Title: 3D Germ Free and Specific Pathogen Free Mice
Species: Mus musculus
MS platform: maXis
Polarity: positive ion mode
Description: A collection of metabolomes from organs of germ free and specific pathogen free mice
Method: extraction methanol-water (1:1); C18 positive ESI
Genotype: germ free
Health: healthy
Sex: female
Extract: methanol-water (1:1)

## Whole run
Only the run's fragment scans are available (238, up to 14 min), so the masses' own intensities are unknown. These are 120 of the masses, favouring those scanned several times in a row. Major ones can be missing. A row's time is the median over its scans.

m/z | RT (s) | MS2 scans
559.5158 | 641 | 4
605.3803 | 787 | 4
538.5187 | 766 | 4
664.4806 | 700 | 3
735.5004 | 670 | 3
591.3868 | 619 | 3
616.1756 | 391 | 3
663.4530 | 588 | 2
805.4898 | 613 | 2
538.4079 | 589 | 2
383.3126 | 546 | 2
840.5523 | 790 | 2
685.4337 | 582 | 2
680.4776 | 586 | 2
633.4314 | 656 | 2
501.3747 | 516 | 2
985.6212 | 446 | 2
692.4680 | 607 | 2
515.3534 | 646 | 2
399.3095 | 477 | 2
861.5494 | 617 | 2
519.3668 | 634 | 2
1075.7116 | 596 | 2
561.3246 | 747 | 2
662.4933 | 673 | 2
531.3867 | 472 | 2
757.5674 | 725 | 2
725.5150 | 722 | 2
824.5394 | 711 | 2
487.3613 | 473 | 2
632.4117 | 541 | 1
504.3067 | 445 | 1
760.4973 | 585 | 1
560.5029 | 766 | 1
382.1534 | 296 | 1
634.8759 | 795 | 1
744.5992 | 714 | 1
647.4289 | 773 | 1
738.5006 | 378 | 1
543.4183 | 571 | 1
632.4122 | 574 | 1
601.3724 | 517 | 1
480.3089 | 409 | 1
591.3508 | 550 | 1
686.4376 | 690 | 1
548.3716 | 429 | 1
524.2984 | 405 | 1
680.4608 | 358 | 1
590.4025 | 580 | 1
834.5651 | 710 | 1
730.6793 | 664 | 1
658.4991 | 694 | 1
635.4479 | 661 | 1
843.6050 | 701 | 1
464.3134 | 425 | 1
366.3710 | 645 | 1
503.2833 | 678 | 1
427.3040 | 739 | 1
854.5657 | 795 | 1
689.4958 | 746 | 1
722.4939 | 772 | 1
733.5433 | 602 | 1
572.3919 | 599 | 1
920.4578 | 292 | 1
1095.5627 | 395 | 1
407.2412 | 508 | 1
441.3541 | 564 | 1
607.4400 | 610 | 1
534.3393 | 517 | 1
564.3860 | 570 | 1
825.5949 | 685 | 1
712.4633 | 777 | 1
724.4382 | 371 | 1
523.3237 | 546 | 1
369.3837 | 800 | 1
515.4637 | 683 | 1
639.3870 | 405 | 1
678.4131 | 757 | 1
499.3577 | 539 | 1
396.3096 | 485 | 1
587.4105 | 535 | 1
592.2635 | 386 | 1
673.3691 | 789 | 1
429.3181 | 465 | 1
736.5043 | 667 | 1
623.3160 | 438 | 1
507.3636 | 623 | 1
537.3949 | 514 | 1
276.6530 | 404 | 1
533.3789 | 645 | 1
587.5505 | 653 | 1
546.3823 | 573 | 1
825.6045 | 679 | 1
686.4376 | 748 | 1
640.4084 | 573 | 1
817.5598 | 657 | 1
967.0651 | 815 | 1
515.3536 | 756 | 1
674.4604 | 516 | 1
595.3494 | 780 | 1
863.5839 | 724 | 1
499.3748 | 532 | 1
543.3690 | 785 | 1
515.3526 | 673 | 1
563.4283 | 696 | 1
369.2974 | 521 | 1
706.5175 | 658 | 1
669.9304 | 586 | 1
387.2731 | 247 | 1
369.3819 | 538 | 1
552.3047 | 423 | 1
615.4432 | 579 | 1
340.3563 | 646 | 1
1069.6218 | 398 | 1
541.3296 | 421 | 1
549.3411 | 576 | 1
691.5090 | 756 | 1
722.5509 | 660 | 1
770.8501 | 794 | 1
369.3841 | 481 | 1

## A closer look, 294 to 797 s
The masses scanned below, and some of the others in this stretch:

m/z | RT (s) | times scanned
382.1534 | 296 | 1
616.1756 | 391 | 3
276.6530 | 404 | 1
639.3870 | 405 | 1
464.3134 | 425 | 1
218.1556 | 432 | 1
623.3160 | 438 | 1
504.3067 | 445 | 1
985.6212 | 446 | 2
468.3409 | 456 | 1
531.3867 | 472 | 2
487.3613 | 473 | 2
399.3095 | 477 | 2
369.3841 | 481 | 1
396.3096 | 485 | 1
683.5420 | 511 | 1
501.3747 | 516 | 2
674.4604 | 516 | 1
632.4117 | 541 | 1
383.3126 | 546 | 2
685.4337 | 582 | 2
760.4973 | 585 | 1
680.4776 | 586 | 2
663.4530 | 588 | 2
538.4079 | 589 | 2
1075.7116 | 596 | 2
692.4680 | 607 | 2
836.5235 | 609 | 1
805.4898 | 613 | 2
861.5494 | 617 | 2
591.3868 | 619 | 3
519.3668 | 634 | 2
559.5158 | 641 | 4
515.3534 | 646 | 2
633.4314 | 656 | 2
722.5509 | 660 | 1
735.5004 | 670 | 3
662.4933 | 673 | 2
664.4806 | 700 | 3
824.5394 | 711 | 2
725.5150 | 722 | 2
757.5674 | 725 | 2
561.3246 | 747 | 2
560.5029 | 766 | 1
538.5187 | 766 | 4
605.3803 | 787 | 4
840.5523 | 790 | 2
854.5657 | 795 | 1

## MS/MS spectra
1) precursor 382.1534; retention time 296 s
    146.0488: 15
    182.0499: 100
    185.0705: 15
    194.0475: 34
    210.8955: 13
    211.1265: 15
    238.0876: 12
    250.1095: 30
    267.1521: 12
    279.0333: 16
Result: C16H24N5O4S+; most likely C16H23N5O4S as [M+H]+. No structure assigned.
Peak formulas, by exact mass:
- 182.0499 C6H8N5S+
- 194.0475 C6H12NO4S+
- 211.1265 C11H19N2S+
- 267.1521 C14H23N2OS+
Chance of each structure for C16H23N5O4S [M+H]+:
- 0.48 CSc1nc(NCC=C(C)C)c2ncn(C3OC(CO)C(O)C3O)c2n1
- 0.04 C=C(C)CCNc1nc(SC)nc2c1ncn2C1OC(CO)C(O)C1O
- 0.03 CSc1nc2c(NCC=C(C)C)ncnc2n1C1OC(CO)C(O)C1O
- 0.45 other

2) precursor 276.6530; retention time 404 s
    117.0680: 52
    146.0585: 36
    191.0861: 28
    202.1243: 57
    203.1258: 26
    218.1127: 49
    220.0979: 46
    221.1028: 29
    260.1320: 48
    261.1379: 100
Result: Unassigned.

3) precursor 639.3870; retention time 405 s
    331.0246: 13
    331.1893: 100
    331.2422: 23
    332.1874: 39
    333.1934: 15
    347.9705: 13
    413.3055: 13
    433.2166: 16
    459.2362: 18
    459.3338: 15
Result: Best ion formula, uncertain: C36H56NaO8+.

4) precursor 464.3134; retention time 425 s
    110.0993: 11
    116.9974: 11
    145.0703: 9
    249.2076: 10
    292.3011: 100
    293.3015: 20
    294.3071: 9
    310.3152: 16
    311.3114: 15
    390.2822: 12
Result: Ion formula C23H47NO6P+; adduct and structure open. Likely class: Glycerophospholipids.
Peak formulas, by exact mass:
- 292.3011 C20H38N+

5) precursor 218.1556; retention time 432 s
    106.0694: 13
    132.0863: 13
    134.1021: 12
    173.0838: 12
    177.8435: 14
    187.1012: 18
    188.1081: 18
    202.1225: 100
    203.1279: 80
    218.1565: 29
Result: Not annotated.

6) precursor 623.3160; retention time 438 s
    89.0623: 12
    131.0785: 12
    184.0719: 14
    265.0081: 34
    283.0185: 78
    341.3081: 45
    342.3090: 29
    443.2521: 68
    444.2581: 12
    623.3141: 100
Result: Likely the lipid LPI 18:0 (C27H53O12P, [M+Na]+).
Peak formulas, by exact mass:
- 265.0081 C6H11NaO8P+
- 283.0185 C6H13NaO9P+
- 443.2521 C21H41NaO6P+
- 623.3141 precursor

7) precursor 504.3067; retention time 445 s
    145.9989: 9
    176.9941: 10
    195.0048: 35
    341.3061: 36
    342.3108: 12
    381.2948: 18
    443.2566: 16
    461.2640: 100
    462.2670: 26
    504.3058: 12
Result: C23H48NO7P, [M+Na]+: LPE 18:0 or an isomer (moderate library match). Branching and the place of the chain on the backbone are not determined.
Peak formulas, by exact mass:
- 341.3061 C21H41O3+
- 461.2640 C21H43NaO7P+
- 504.3058 precursor

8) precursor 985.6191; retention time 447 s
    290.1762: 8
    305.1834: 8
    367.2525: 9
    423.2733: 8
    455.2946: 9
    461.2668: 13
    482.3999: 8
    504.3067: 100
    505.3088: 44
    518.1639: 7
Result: Appears at about the same time as scan 7, and the two masses fit one molecule, C23H48NO7P, as [M+Na]+ there and [2M+Na]+ here. That would make the ion C46H96N2NaO14P2+.

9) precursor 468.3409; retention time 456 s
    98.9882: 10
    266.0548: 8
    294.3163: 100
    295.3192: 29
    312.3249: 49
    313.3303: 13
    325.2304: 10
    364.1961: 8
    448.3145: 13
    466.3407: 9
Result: Best ion formula, uncertain: C23H51NO6P+. A better scan would help confirm this.
Peak formulas, by exact mass:
- 294.3163 C20H40N+
- 312.3249 C20H42NO+

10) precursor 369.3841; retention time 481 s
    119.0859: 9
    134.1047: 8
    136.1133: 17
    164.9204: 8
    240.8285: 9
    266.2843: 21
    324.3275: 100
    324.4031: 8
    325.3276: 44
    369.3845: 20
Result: C23H49N2O+; most likely C23H48N2O as [M+H]+. No structure assigned.
Peak formulas, by exact mass:
- 119.0859 C9H11+
- 266.2843 C18H36N+
- 324.3275 C21H42NO+
- 369.3845 precursor
Chance of each structure for C23H48N2O [M+H]+:
- 0.47 Stearamidopropyl dimethylamine, CCCCCCCCCCCCCCCCCC(=O)NCCCN(C)C
- 0.07 N-[3-(dimethylamino)propyl]-16-methylheptadecanamide, CC(C)CCCCCCCCCCCCCCC(=O)NCCCN(C)C
- 0.46 other

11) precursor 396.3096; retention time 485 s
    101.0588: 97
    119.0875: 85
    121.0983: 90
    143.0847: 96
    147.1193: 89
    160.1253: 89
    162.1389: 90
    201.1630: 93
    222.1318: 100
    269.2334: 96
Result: Best ion formula, uncertain: C23H42NO4+. Some main peaks are unassigned, so the spectrum may be mixed.

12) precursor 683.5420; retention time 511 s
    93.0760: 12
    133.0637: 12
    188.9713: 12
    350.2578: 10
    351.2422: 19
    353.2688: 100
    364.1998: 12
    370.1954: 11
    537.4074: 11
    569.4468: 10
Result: Best ion formula, uncertain: C38H76NaO8+. A better scan would help confirm this.
Peak formulas, by exact mass:
- 353.2688 C21H37O4+

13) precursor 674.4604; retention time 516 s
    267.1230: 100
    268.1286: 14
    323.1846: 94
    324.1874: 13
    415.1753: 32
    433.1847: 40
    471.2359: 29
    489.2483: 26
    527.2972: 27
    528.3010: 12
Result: [M+NH4]+ of C39H60O8, probably CC(C)(C)c1cc(CCC(=O)OCC(CO)(CO)COC(=O)CCc2cc(C(C)(C)C)c(O)c(C(C)(C)C)c2)cc(C(C)(C)C)c1O.
Peak formulas, by exact mass:
- 267.1230 C14H19O5+
- 323.1846 C18H27O5+
- 433.1847 C23H29O8+
- 489.2483 C27H37O8+
Chance of each structure for C39H60O8 [M+NH4]+:
- 0.74 CC(C)(C)c1cc(CCC(=O)OCC(CO)(CO)COC(=O)CCc2cc(C(C)(C)C)c(O)c(C(C)(C)C)c2)cc(C(C)(C)C)c1O
- 0.26 other

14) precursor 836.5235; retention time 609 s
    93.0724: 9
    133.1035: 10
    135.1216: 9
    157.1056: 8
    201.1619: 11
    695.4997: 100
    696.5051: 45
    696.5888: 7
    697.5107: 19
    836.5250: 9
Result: Lipid: PE 44:12 (C49H74NO8P, [M+H]+).

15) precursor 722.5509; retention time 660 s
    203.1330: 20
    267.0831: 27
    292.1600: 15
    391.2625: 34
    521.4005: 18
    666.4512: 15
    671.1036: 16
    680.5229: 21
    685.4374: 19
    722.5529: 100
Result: Best ion formula, uncertain: C40H77NNaO8+. Another ion of the same compound would help confirm this.

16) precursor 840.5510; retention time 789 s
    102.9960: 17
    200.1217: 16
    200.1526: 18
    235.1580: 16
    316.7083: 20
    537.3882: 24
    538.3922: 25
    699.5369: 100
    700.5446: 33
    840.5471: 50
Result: PE 44:10, C49H78NO8P, [M+H]+; phosphatidylethanolamine by its class-specific fragments.
Peak formulas, by exact mass:
- 235.1580 C14H21NO2+•
- 699.5369 C47H71O4+
- 700.5446 C43H75NO4P+
- 840.5471 precursor

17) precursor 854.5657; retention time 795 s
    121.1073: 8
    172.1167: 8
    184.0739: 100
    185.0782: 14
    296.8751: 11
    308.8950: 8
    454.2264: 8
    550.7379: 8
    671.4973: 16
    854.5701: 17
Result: PC 42:10, C50H80NO8P, [M+H]+; phosphatidylcholine by its class-specific fragments.
Peak formulas, by exact mass:
- 184.0739 C5H15NO4P+
- 854.5701 precursor

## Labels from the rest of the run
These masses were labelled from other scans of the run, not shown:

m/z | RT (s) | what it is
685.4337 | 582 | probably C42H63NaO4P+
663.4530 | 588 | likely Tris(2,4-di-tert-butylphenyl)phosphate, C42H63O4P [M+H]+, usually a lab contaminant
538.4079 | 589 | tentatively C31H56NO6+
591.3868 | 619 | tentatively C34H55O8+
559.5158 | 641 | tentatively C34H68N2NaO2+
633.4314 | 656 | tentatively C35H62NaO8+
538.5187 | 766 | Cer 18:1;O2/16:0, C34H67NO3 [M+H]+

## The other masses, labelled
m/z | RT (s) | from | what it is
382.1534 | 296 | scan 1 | probably C16H23N5O4S [M+H]+
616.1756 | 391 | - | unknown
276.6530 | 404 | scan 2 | unknown
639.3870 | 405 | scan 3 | tentatively C36H56NaO8+
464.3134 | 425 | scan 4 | C23H47NO6P+
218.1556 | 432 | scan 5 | unknown
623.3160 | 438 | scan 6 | likely LPI 18:0, C27H53O12P [M+Na]+
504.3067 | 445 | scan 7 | tentatively LPE 18:0 or an isomer, C23H48NO7P [M+Na]+
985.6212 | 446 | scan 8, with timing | probably [2M+Na]+ of the molecule that gives 504.3067 (tentatively LPE 18:0 or an isomer)
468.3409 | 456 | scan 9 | tentatively C23H51NO6P+
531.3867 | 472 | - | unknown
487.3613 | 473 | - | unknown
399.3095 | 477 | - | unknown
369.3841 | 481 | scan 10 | probably C23H48N2O [M+H]+
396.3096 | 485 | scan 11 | tentatively C23H42NO4+ (the spectrum may be mixed)
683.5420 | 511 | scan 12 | tentatively C38H76NaO8+
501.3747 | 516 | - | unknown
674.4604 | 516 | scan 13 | likely CC(C)(C)c1cc(CCC(=O)OCC(CO)(CO)COC(=O)CCc2cc(C(C)(C)C)c(O)c(C(C)(C)C)c2)cc(C(C)(C)C)c1O, C39H60O8 [M+NH4]+, usually a lab contaminant
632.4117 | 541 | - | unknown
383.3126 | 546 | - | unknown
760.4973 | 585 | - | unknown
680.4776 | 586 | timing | probably [M+NH4]+ of the molecule that gives 663.4530 (likely Tris(2,4-di-tert-butylphenyl)phosphate), usually a lab contaminant
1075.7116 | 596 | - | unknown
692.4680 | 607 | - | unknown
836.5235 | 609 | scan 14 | PE 44:12, C49H74NO8P [M+H]+
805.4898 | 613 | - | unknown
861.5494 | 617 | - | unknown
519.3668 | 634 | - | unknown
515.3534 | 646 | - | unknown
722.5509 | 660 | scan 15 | tentatively C40H77NNaO8+
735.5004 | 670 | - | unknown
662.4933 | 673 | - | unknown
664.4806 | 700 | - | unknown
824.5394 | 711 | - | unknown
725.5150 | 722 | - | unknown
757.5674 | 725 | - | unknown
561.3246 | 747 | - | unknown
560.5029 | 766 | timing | probably [M+Na]+ of the molecule that gives 538.5187 (Cer 18:1;O2/16:0)
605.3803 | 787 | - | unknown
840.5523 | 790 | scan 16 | PE 44:10, C49H78NO8P [M+H]+
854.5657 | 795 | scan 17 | PC 42:10, C50H80NO8P [M+H]+

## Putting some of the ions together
- At 445 s, 2 masses probably come from one molecule, tentatively LPE 18:0 or an isomer (C23H48NO7P): 504.3067 [M+Na]+ and 985.6212 [2M+Na]+.
- At 588 s, 2 masses probably come from one molecule, likely Tris(2,4-di-tert-butylphenyl)phosphate (C42H63O4P), usually a lab contaminant: 663.4530 [M+H]+ and 680.4776 [M+NH4]+.
- At 766 s, 2 masses probably come from one molecule, Cer 18:1;O2/16:0 (C34H67NO3): 538.5187 [M+H]+ and 560.5029 [M+Na]+.